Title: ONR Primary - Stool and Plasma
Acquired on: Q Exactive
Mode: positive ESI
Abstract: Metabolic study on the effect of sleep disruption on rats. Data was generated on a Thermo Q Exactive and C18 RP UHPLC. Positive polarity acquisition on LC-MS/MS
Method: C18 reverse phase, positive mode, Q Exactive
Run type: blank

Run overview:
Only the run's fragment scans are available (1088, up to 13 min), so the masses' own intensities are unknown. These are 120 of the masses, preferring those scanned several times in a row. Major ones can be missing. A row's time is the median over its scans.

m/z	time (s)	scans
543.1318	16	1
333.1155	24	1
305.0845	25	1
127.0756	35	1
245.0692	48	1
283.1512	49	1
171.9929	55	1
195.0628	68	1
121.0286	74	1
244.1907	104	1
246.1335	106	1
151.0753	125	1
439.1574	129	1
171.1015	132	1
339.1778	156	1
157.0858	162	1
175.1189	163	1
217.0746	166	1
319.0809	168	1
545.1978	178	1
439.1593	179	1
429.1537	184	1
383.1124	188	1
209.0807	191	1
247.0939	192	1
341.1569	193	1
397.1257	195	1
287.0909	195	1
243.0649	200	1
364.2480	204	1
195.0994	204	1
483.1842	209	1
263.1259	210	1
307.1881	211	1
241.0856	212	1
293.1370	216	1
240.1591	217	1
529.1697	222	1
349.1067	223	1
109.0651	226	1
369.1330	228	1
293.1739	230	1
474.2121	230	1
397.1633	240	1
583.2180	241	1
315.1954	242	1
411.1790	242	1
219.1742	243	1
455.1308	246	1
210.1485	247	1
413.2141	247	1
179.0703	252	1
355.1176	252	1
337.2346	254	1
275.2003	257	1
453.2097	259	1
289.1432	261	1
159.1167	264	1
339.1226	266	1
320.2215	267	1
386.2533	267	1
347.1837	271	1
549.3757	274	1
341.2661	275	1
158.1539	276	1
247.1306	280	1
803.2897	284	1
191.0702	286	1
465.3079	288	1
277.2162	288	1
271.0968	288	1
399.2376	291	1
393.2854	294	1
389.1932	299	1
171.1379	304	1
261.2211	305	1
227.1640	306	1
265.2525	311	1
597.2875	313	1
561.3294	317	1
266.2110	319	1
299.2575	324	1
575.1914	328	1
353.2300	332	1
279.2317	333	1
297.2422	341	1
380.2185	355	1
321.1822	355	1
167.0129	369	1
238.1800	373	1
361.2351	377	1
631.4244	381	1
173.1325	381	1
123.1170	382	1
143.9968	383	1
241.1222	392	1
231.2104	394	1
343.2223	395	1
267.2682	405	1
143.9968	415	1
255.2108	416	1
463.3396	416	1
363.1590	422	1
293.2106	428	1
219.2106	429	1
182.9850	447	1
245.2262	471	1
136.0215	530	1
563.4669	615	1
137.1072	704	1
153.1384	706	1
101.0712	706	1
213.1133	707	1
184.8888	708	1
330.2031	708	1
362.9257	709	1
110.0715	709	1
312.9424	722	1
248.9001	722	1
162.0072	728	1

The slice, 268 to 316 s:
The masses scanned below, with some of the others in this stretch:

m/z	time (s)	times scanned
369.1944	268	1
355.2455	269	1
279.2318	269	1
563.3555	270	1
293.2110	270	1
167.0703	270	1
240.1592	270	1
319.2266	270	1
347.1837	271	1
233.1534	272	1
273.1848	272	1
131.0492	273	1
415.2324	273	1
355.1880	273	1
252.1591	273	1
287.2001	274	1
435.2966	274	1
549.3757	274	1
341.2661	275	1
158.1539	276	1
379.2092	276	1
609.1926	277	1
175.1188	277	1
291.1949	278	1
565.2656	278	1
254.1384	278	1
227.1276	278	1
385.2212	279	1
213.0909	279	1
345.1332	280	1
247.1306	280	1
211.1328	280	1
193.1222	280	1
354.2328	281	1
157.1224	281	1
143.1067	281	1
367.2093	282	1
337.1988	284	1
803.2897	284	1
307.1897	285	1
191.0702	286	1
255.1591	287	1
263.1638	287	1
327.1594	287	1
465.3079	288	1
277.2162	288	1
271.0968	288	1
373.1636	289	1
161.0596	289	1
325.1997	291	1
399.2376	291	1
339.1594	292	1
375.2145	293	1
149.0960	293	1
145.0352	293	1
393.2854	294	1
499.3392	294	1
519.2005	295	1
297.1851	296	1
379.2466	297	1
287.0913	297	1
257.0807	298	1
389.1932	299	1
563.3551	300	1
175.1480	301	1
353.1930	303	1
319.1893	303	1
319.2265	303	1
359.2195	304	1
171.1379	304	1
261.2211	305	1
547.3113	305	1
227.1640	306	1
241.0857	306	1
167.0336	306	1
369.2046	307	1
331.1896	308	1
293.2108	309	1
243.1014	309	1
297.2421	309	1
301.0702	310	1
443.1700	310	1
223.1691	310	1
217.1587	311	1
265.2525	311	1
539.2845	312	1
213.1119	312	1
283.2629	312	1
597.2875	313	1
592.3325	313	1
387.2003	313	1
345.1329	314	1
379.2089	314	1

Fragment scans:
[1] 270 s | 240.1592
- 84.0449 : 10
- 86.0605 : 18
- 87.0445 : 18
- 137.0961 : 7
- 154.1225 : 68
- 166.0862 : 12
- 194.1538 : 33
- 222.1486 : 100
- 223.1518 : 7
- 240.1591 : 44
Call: Ion formula C13H22NO3+; adduct and structure open. Estimated probability 1.00.
Assigned peaks: 240.1591: precursor | 222.1486: C13H20NO2+ loss of H2O | 194.1538: C12H20NO+ loss of CH2O2 | 166.0862: C9H12NO2+ loss of C4H10O | 154.1225: C9H16NO+ loss of C4H6O2 | 137.0961: C9H13O+ | 87.0445: C4H7O2+ | 86.0605: C4H8NO+ | 84.0449: C4H6NO+

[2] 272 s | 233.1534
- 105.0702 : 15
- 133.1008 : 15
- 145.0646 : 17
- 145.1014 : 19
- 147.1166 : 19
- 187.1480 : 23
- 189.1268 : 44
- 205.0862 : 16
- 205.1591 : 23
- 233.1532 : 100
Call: Ion formula C15H21O2+; adduct and structure open. Estimated probability 1.00.
Assigned peaks: 233.1532: precursor | 205.1591: C14H21O+ loss of CO | 189.1268: C13H17O+ loss of C2H4O | 187.1480: C14H19+ loss of CH2O2 | 147.1166: C11H15+ loss of C4H6O2 | 145.1014: C11H13+ loss of C4H8O2 | 145.0646: C10H9O+ loss of C5H12O | 133.1008: C10H13+ | 105.0702: C8H9+

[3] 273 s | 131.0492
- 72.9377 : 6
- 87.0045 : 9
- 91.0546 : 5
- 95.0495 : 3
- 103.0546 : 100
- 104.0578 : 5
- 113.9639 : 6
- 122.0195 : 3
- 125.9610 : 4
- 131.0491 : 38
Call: Ion formula C9H7O+; adduct and structure open. Estimated probability 0.99.
Assigned peaks: 131.0491: precursor | 103.0546: C8H7+ loss of CO
Chance of each structure for C9H8O2 [M+H-H2O]+: Cinnamic acid, O=C(O)C=Cc1ccccc1: 0.36 | none of these: 0.64

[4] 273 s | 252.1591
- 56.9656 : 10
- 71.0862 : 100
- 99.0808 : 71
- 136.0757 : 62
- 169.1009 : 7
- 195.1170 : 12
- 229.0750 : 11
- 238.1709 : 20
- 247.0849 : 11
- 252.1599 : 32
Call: Ion formula probably C14H22NO3+. Estimated probability 0.85.
Assigned peaks: 252.1599: precursor | 169.1009: C13H13+ | 136.0757: C8H10NO+ | 99.0808: C6H11O+ | 71.0862: C5H11+

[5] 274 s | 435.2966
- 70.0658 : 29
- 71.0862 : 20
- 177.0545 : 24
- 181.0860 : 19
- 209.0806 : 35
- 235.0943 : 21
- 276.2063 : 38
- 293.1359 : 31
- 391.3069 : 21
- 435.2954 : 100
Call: Mass differences fit CO2 to 391.3069. By mass alone: 71.0862 C5H11+.

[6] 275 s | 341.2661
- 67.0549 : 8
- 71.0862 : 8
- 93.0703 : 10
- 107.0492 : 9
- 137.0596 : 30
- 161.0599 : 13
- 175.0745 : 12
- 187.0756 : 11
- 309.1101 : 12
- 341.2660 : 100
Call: By mass alone: 107.0492 C7H7O+, 93.0703 C7H9+, 67.0549 C5H7+.

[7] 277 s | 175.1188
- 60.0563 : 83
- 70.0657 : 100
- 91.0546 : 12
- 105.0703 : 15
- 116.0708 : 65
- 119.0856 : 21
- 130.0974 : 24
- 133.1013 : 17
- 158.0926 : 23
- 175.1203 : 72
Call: [M+H]+ of C6H14N4O2: Arginine, NC(N)=NCCCC(N)C(=O)O. Estimated probability 0.90. Likely class: Carboxylic acids and derivatives.
Assigned peaks: 175.1203: precursor | 158.0926: C6H12N3O2+ loss of NH3 | 130.0974: C5H12N3O+ loss of CH3NO | 116.0708: C5H10NO2+ loss of CH5N3 | 70.0657: C4H8N+
Chance of each structure for C6H14N4O2 [M+H]+: Arginine, NC(N)=NCCCC(N)C(=O)O: 0.90 | none of these: 0.10

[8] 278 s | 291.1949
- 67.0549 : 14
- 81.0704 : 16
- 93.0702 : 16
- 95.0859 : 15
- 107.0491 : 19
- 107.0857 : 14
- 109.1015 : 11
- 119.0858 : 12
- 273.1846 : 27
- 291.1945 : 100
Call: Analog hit: FA 18:4 | [M+H]+ | delta +13.9793 | +O -H2. Likely C18H26O3, observed as [M+H]+. Treat the relationship as a lead only.
Assigned peaks: 291.1945: precursor | 273.1846: C18H25O2+ loss of H2O | 119.0858: C9H11+ | 109.1015: C8H13+ | 107.0857: C8H11+ | 107.0491: C7H7O+ | 95.0859: C7H11+ | 93.0702: C7H9+ | 81.0704: C6H9+ | 67.0549: C5H7+

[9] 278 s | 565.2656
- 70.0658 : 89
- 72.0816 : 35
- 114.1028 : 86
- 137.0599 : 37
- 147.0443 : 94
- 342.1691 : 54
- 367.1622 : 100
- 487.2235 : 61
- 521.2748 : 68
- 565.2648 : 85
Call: By mass alone: 137.0599 C8H9O2+, 114.1028 C5H12N3+.

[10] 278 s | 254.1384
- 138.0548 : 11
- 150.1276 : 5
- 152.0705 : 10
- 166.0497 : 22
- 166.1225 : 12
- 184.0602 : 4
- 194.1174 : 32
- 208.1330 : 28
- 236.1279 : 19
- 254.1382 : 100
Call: Ion C13H20NO4+, likely [M+H]+ of C13H19NO4; structure open. Estimated probability 0.99.
Assigned peaks: 254.1382: precursor | 236.1279: C13H18NO3+ loss of H2O | 208.1330: C12H18NO2+ loss of CH2O2 | 194.1174: C11H16NO2+ loss of C2H4O2 | 184.0602: C8H10NO4+ loss of C5H10 | 166.1225: C10H16NO+ loss of C3H4O3 | 166.0497: C8H8NO3+ loss of C5H12O | 152.0705: C8H10NO2+ | 150.1276: C10H16N+ | 138.0548: C7H8NO2+

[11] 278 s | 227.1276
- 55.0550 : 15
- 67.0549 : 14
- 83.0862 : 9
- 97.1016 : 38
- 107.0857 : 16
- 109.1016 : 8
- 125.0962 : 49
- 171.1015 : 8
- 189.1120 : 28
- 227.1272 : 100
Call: Ion formula C12H19O4+; adduct and structure open. Estimated probability 1.00.
Assigned peaks: 227.1272: precursor | 189.1120: C9H17O4+ loss of C3H2 | 171.1015: C9H15O3+ loss of C3H4O | 125.0962: C8H13O+ | 109.1016: C8H13+ | 107.0857: C8H11+ | 97.1016: C7H13+ | 83.0862: C6H11+ | 67.0549: C5H7+ | 55.0550: C4H7+

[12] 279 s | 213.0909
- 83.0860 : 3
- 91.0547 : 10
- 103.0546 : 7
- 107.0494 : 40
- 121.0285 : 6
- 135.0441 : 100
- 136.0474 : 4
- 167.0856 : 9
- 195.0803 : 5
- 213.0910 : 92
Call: Ion formula C14H13O2+; adduct and structure open. Estimated probability 1.00.
Assigned peaks: 213.0910: precursor | 195.0803: C14H11O+ loss of H2O | 167.0856: C13H11+ loss of CH2O2 | 135.0441: C8H7O2+ loss of C6H6 | 121.0285: C7H5O2+ loss of C7H8 | 107.0494: C7H7O+ | 103.0546: C8H7+ | 91.0547: C7H7+

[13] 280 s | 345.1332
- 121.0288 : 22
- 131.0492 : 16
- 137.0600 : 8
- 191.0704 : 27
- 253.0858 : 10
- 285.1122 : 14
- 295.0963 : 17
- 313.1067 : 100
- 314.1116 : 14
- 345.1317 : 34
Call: Ion formula C19H21O6+; adduct and structure open. Estimated probability 0.99.
Assigned peaks: 345.1317: precursor | 313.1067: C18H17O5+ loss of CH4O | 295.0963: C18H15O4+ | 285.1122: C17H17O4+ loss of C2H4O2 | 253.0858: C16H13O3+ loss of C3H8O3 | 191.0704: C11H11O3+ | 137.0600: C8H9O2+ | 131.0492: C9H7O+ | 121.0288: C7H5O2+

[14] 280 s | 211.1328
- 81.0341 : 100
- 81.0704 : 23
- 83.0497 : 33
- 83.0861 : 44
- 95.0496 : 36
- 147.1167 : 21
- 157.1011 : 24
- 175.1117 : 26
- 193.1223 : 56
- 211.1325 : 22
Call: Ion formula C12H19O3+; adduct and structure open. Estimated probability 1.00.
Assigned peaks: 211.1325: precursor | 193.1223: C12H17O2+ loss of H2O | 175.1117: C12H15O+ loss of 2 H2O | 157.1011: C12H13+ loss of 3 H2O | 147.1167: C11H15+ loss of CH2O2 + H2O | 95.0496: C6H7O+ | 83.0861: C6H11+ | 83.0497: C5H7O+ | 81.0704: C6H9+ | 81.0341: C5H5O+

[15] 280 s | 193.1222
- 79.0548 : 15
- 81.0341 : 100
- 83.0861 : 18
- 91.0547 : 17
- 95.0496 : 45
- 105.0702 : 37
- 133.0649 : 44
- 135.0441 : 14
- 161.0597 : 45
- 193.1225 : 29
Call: Ion formula C12H17O2+; adduct and structure open. Estimated probability 0.99.
Assigned peaks: 193.1225: precursor | 135.0441: C8H7O2+ loss of C4H10 | 133.0649: C9H9O+ loss of C3H8O | 105.0702: C8H9+ loss of C4H8O2 | 95.0496: C6H7O+ loss of C6H10O | 91.0547: C7H7+ | 83.0861: C6H11+ | 81.0341: C5H5O+ | 79.0548: C6H7+

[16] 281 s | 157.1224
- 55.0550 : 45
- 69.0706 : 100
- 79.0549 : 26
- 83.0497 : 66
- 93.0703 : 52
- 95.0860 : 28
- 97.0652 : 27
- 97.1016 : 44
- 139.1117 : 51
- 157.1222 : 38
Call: Ion C9H17O2+, likely [M+H]+ of C9H16O2; structure open. Estimated probability 0.96.
Assigned peaks: 157.1222: precursor | 139.1117: C9H15O+ loss of H2O | 97.1016: C7H13+ loss of C2H4O2 | 97.0652: C6H9O+ loss of C3H8O | 95.0860: C7H11+ loss of C2H6O2 | 93.0703: C7H9+ | 83.0497: C5H7O+ loss of C4H10O | 79.0549: C6H7+ | 69.0706: C5H9+ loss of C4H8O2 | 55.0550: C4H7+

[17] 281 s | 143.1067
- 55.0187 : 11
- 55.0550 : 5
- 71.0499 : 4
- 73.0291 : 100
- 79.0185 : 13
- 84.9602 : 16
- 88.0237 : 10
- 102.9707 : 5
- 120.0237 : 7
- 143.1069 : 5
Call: Ion formula C8H15O2+; adduct and structure open. Estimated probability 1.00.
Assigned peaks: 143.1069: precursor | 73.0291: C3H5O2+ loss of C5H10 | 71.0499: C4H7O+ loss of C4H8O | 55.0550: C4H7+ loss of C4H8O2 | 55.0187: C3H3O+ loss of C5H12O

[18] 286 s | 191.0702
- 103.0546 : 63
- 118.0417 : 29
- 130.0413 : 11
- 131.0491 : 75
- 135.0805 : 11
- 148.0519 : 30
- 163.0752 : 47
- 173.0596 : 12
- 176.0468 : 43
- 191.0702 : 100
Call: Ion formula C11H11O3+; adduct and structure open. Estimated probability 1.00.
Assigned peaks: 191.0702: precursor | 176.0468: C10H8O3+• | 173.0596: C11H9O2+ loss of H2O | 163.0752: C10H11O2+ loss of CO | 148.0519: C9H8O2+• | 135.0805: C9H11O+ loss of C2O2 | 131.0491: C9H7O+ loss of C2H4O2 | 130.0413: C9H6O+• | 118.0417: C8H6O+• | 103.0546: C8H7+ loss of C3H4O3

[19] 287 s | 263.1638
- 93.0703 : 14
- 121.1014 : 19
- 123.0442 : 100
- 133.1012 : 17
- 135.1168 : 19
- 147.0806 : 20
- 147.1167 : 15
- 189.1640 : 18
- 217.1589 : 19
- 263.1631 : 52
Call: Ion formula C16H23O3+; adduct and structure open. Estimated probability 0.99.
Assigned peaks: 263.1631: precursor | 217.1589: C15H21O+ loss of CH2O2 | 189.1640: C14H21+ loss of C2H2O3 | 147.1167: C11H15+ | 147.0806: C10H11O+ | 135.1168: C10H15+ | 133.1012: C10H13+ | 123.0442: C7H7O2+ | 121.1014: C9H13+ | 93.0703: C7H9+

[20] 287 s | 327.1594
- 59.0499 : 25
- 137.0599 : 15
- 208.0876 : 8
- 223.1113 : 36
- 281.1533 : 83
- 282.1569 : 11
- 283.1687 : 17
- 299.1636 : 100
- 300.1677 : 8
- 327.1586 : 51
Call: Ion formula C20H23O4+; adduct and structure open. Estimated probability 1.00.
Assigned peaks: 327.1586: precursor | 299.1636: C19H23O3+ loss of CO | 283.1687: C19H23O2+ loss of CO2 | 281.1533: C19H21O2+ loss of CH2O2 | 223.1113: C16H15O+ | 137.0599: C8H9O2+ | 59.0499: C3H7O+
Chance of each structure: CC12CCCC3(C)C1=C(OC2=O)C(=O)c1cc(C(C)(C)O)ccc13 as [M+H]+: 0.32 | Cc1c2c3c(cc(=O)c1C)CCC14C(=O)OC(CC1C)C(C2)C34O as [M+H]+: 0.06 | CC1(C(=O)O)CCCC2(C)C1=C(O)C(=O)c1cc(C(C)(C)O)ccc12 as [M+H-H2O]+: 0.05 | Cc1cc(=O)c(C)c2c3c1CC1C4CC(C)C(CC2)(C(=O)O4)C31O as [M+H]+: 0.05 | none of these: 0.52

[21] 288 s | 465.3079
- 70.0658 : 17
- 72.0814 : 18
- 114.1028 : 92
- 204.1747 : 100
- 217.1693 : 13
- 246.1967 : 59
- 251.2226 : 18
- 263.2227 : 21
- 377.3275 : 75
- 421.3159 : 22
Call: By mass alone: 114.1028 C5H12N3+, 72.0814 C4H10N+.

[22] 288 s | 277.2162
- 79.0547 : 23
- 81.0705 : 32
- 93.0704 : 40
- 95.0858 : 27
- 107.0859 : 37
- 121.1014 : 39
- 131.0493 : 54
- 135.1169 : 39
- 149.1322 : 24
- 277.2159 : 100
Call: Ion formula C18H29O2+; adduct and structure open. Estimated probability 1.00.
Assigned peaks: 277.2159: precursor | 149.1322: C11H17+ | 135.1169: C10H15+ | 131.0493: C9H7O+ | 121.1014: C9H13+ | 107.0859: C8H11+ | 95.0858: C7H11+ | 93.0704: C7H9+ | 81.0705: C6H9+ | 79.0547: C6H7+

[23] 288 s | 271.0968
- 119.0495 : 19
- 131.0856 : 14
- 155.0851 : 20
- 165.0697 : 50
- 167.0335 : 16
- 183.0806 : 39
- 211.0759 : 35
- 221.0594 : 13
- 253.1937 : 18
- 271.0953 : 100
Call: Ion formula C16H15O4+; adduct and structure open. Estimated probability 1.00.
Assigned peaks: 271.0953: precursor | 221.0594: C15H9O2+ | 211.0759: C14H11O2+ loss of C2H4O2 | 183.0806: C13H11O+ loss of C3H4O3 | 167.0335: C8H7O4+ | 165.0697: C13H9+ | 155.0851: C12H11+ | 131.0856: C10H11+ | 119.0495: C8H7O+

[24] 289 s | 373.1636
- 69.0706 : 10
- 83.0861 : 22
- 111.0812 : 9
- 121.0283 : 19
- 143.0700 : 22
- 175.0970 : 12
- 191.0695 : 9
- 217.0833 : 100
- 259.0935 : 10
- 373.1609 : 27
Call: By mass alone: 143.0700 C7H11O3+, 83.0861 C6H11+.

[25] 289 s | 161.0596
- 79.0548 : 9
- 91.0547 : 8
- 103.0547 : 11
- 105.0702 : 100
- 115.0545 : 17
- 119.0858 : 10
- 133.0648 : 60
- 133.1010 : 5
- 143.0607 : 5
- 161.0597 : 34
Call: Ion formula C10H9O2+; adduct and structure open. Estimated probability 1.00.
Assigned peaks: 161.0597: precursor | 133.0648: C9H9O+ loss of CO | 115.0545: C9H7+ loss of CH2O2 | 105.0702: C8H9+ loss of C2O2 | 103.0547: C8H7+ loss of C2H2O2 | 91.0547: C7H7+ loss of C3H2O2 | 79.0548: C6H7+ loss of C4H2O2

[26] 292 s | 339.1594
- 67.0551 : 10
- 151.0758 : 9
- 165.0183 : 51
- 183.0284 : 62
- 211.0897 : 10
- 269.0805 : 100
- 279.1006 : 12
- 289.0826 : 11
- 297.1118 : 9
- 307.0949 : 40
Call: Ion formula probably C21H23O4+. Estimated probability 0.73.
Assigned peaks: 297.1118: C18H17O4+ loss of C3H6 | 269.0805: C16H13O4+ loss of C5H10 | 165.0183: C8H5O4+ | 151.0758: C9H11O2+ | 67.0551: C5H7+

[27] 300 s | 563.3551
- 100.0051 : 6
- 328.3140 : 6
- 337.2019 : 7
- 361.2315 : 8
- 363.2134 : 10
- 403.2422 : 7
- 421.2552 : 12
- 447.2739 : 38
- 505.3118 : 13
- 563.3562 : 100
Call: Ion formula probably C30H52NaO8+.

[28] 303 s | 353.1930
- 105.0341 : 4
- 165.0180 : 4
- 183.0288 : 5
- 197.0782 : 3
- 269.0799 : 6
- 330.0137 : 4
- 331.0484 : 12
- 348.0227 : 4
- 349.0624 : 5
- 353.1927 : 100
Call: No annotation.

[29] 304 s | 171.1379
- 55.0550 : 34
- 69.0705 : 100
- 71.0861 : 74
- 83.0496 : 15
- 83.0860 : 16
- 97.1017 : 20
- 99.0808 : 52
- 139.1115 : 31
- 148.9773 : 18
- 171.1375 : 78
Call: Ion formula C10H19O2+; adduct and structure open. Estimated probability 1.00.
Assigned peaks: 171.1375: precursor | 139.1115: C9H15O+ loss of CH4O | 99.0808: C6H11O+ loss of C4H8O | 97.1017: C7H13+ loss of C3H6O2 | 83.0860: C6H11+ loss of C4H8O2 | 83.0496: C5H7O+ loss of C5H12O | 71.0861: C5H11+ | 69.0705: C5H9+ | 55.0550: C4H7+

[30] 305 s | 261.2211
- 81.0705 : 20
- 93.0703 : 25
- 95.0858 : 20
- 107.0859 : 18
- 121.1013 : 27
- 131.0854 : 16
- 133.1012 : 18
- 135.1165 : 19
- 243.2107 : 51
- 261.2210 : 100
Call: A weak lead: FA 18:3, C18H30O2, [M+H-H2O]+. Estimated probability 0.53.
Assigned peaks: 261.2210: precursor | 243.2107: C18H27+ loss of H2O | 135.1165: C10H15+ | 133.1012: C10H13+ | 131.0854: C10H11+ | 121.1013: C9H13+ | 107.0859: C8H11+ | 95.0858: C7H11+ | 93.0703: C7H9+ | 81.0705: C6H9+

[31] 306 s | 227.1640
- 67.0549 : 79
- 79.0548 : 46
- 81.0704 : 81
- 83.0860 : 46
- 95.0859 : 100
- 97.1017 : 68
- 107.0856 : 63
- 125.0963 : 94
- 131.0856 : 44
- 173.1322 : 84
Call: Ion formula C13H23O3+; adduct and structure open. Another ion of the same compound would help confirm this. Estimated probability 0.98.
Assigned peaks: 173.1322: C13H17+ loss of 3 H2O | 131.0856: C10H11+ | 125.0963: C8H13O+ | 107.0856: C8H11+ | 97.1017: C7H13+ | 95.0859: C7H11+ | 83.0860: C6H11+ | 81.0704: C6H9+ | 79.0548: C6H7+ | 67.0549: C5H7+

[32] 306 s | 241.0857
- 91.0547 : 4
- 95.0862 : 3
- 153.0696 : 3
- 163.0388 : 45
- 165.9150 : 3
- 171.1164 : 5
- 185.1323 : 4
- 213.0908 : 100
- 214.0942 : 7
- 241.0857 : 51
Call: Ion formula C15H13O3+; adduct and structure open. Estimated probability 1.00.
Assigned peaks: 241.0857: precursor | 213.0908: C14H13O2+ loss of CO | 163.0388: C9H7O3+ loss of C6H6

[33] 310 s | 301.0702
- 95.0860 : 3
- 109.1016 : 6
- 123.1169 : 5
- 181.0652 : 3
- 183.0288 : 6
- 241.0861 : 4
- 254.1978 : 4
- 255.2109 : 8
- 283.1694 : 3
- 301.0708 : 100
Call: Ion formula probably C16H13O6+.

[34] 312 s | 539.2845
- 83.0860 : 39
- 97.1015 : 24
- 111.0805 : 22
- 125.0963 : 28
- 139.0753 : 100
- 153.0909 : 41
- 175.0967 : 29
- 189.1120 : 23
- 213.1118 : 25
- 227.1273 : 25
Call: Ion formula C28H43O10+; adduct and structure open. Estimated probability 0.93.
Assigned peaks: 227.1273: C12H19O4+ | 213.1118: C11H17O4+ | 189.1120: C9H17O4+ | 175.0967: C8H15O4+ | 153.0909: C9H13O2+ | 139.0753: C8H11O2+ | 125.0963: C8H13O+ | 111.0805: C7H11O+ | 97.1015: C7H13+ | 83.0860: C6H11+

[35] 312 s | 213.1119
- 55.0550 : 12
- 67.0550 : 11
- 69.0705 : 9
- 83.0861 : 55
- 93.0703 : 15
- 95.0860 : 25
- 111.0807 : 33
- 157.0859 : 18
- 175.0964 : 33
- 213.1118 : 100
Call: Ion C11H17O4+, likely [M+H]+ of C11H16O4; structure open. Estimated probability 0.74.
Assigned peaks: 213.1118: precursor | 175.0964: C8H15O4+ loss of C3H2 | 157.0859: C8H13O3+ loss of C3H4O | 111.0807: C7H11O+ | 95.0860: C7H11+ | 93.0703: C7H9+ | 83.0861: C6H11+ | 69.0705: C5H9+ | 67.0550: C5H7+ | 55.0550: C4H7+
Chance of each structure: 8-oxo-8-prop-2-ynoxyoctanoic acid, C#CCOC(=O)CCCCCCC(=O)O as [M+H]+: 0.29 | 8-(oxiran-2-ylmethoxy)-8-oxooctanoic acid, O=C(O)CCCCCCC(=O)OCC1CO1 as [M+H-H2O]+: 0.07 | none of these: 0.64

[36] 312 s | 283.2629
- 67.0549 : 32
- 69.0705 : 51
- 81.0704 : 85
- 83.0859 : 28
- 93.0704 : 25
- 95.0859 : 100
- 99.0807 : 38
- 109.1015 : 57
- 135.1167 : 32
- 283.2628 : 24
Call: Ion C18H35O2+, likely [M+H]+ of C18H34O2; structure open. Estimated probability 0.81.
Assigned peaks: 283.2628: precursor | 135.1167: C10H15+ | 109.1015: C8H13+ | 99.0807: C6H11O+ | 95.0859: C7H11+ | 93.0704: C7H9+ | 83.0859: C6H11+ | 81.0704: C6H9+ | 69.0705: C5H9+ | 67.0549: C5H7+

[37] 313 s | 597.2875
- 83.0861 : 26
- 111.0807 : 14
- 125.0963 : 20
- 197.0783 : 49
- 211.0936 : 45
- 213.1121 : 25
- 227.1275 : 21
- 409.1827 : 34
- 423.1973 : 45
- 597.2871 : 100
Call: Ion formula probably C28H46NaO12+.
Assigned peaks: 597.2871: precursor | 409.1827: C19H30NaO8+ | 227.1275: C12H19O4+ | 213.1121: C11H17O4+ | 211.0936: C9H16NaO4+ | 197.0783: C8H14NaO4+ | 125.0963: C8H13O+ | 111.0807: C7H11O+ | 83.0861: C6H11+

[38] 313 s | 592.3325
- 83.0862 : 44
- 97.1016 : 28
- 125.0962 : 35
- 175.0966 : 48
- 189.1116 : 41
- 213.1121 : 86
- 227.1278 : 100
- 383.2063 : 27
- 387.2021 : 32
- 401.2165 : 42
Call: Ion formula probably C28H50NO12+.
Assigned peaks: 401.2165: C20H33O8+ | 387.2021: C19H31O8+ | 383.2063: C20H31O7+ | 227.1278: C12H19O4+ | 213.1121: C11H17O4+ | 189.1116: C9H17O4+ | 175.0966: C8H15O4+ | 125.0962: C8H13O+ | 97.1016: C7H13+ | 83.0862: C6H11+

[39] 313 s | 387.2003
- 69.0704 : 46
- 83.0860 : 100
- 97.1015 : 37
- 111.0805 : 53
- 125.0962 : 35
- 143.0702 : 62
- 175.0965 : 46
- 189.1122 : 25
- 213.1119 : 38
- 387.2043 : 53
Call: Tentative formulas, best first: C19H31O8+, score 0.53. Top candidate: [M+H]+ of C19H30O8. Assuming C19H31O8+: fragment formulas: 213.1119 C11H17O4+, 189.1122 C9H17O4+, 175.0965 C8H15O4+, 143.0702 C7H11O3+, 125.0962 C8H13O+, 111.0805 C7H11O+, 97.1015 C7H13+, 83.0860 C6H11+, 69.0704 C5H9+.

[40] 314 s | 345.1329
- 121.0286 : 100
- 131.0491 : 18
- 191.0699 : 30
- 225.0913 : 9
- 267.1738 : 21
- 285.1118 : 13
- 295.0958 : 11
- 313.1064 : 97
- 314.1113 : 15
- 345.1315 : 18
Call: Ion formula probably C19H21O6+. Estimated probability 0.59.
Assigned peaks: 345.1315: precursor | 285.1118: C17H17O4+ loss of C2H4O2 | 225.0913: C15H13O2+ | 191.0699: C11H11O3+ | 131.0491: C9H7O+ | 121.0286: C7H5O2+

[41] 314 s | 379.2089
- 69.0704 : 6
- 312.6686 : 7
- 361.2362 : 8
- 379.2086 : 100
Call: Ion formula probably C19H32NaO6+. This scan alone may not settle the call.

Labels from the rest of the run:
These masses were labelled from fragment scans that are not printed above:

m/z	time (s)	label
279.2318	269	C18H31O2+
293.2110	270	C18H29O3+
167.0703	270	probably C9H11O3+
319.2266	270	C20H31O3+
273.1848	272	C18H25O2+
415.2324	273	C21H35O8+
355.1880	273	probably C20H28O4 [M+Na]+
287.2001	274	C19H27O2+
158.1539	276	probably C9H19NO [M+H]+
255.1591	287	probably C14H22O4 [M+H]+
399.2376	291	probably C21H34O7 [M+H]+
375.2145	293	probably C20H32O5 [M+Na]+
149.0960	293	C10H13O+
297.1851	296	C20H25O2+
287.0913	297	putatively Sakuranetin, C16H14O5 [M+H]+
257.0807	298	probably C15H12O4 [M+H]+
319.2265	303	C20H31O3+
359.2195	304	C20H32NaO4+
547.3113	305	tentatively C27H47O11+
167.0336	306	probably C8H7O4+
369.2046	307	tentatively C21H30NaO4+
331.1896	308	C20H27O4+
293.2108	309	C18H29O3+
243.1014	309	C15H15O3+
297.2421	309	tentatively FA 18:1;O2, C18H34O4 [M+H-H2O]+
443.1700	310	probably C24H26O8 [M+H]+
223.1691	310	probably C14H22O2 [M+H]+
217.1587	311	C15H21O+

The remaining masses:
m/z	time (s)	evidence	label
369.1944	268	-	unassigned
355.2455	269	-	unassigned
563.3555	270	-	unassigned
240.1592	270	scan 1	C13H22NO3+
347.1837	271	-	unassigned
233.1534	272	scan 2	C15H21O2+
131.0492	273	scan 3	C9H7O+
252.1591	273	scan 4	tentatively C14H22NO3+
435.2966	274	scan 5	unassigned
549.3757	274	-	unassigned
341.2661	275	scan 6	unassigned
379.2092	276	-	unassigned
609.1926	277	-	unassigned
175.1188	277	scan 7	Arginine, C6H14N4O2 [M+H]+
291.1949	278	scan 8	probably C18H26O3 [M+H]+
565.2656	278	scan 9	unassigned
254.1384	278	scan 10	probably C13H19NO4 [M+H]+
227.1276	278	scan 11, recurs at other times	C12H19O4+ (perhaps background, or a peak's tail)
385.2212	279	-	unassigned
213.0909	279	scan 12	C14H13O2+
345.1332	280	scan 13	C19H21O6+
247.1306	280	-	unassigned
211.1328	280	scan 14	C12H19O3+
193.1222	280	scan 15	C12H17O2+
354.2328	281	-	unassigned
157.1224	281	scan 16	probably C9H16O2 [M+H]+
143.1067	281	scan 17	C8H15O2+
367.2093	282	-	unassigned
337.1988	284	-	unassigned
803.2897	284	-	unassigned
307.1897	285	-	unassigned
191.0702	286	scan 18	C11H11O3+
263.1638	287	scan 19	C16H23O3+
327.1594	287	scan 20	C20H23O4+
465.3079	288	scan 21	unassigned
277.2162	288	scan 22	C18H29O2+
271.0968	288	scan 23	C16H15O4+
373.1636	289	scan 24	unassigned
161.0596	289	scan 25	C10H9O2+
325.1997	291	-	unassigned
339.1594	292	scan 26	tentatively C21H23O4+
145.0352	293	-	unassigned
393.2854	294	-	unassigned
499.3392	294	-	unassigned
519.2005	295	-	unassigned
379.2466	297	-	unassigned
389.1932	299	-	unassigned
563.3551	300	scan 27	tentatively C30H52NaO8+
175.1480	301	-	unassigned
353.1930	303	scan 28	unassigned
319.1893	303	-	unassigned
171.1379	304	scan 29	C10H19O2+
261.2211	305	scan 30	tentatively FA 18:3, C18H30O2 [M+H-H2O]+
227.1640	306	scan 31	probably C13H23O3+
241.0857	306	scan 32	C15H13O3+
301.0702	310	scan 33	tentatively C16H13O6+
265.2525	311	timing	probably [M+H-H2O]+ of the molecule that gives 283.2629 (C18H34O2)
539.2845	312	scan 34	C28H43O10+
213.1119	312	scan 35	probably C11H16O4 [M+H]+
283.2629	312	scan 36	probably C18H34O2 [M+H]+
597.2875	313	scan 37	tentatively C28H46NaO12+
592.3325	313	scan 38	tentatively C28H50NO12+
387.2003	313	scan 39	unassigned
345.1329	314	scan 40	tentatively C19H21O6+
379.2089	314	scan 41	tentatively C19H32NaO6+

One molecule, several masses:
- At 312 s, 2 masses probably come from one molecule, C18H34O2: 283.2629 [M+H]+ and 265.2525 [M+H-H2O]+.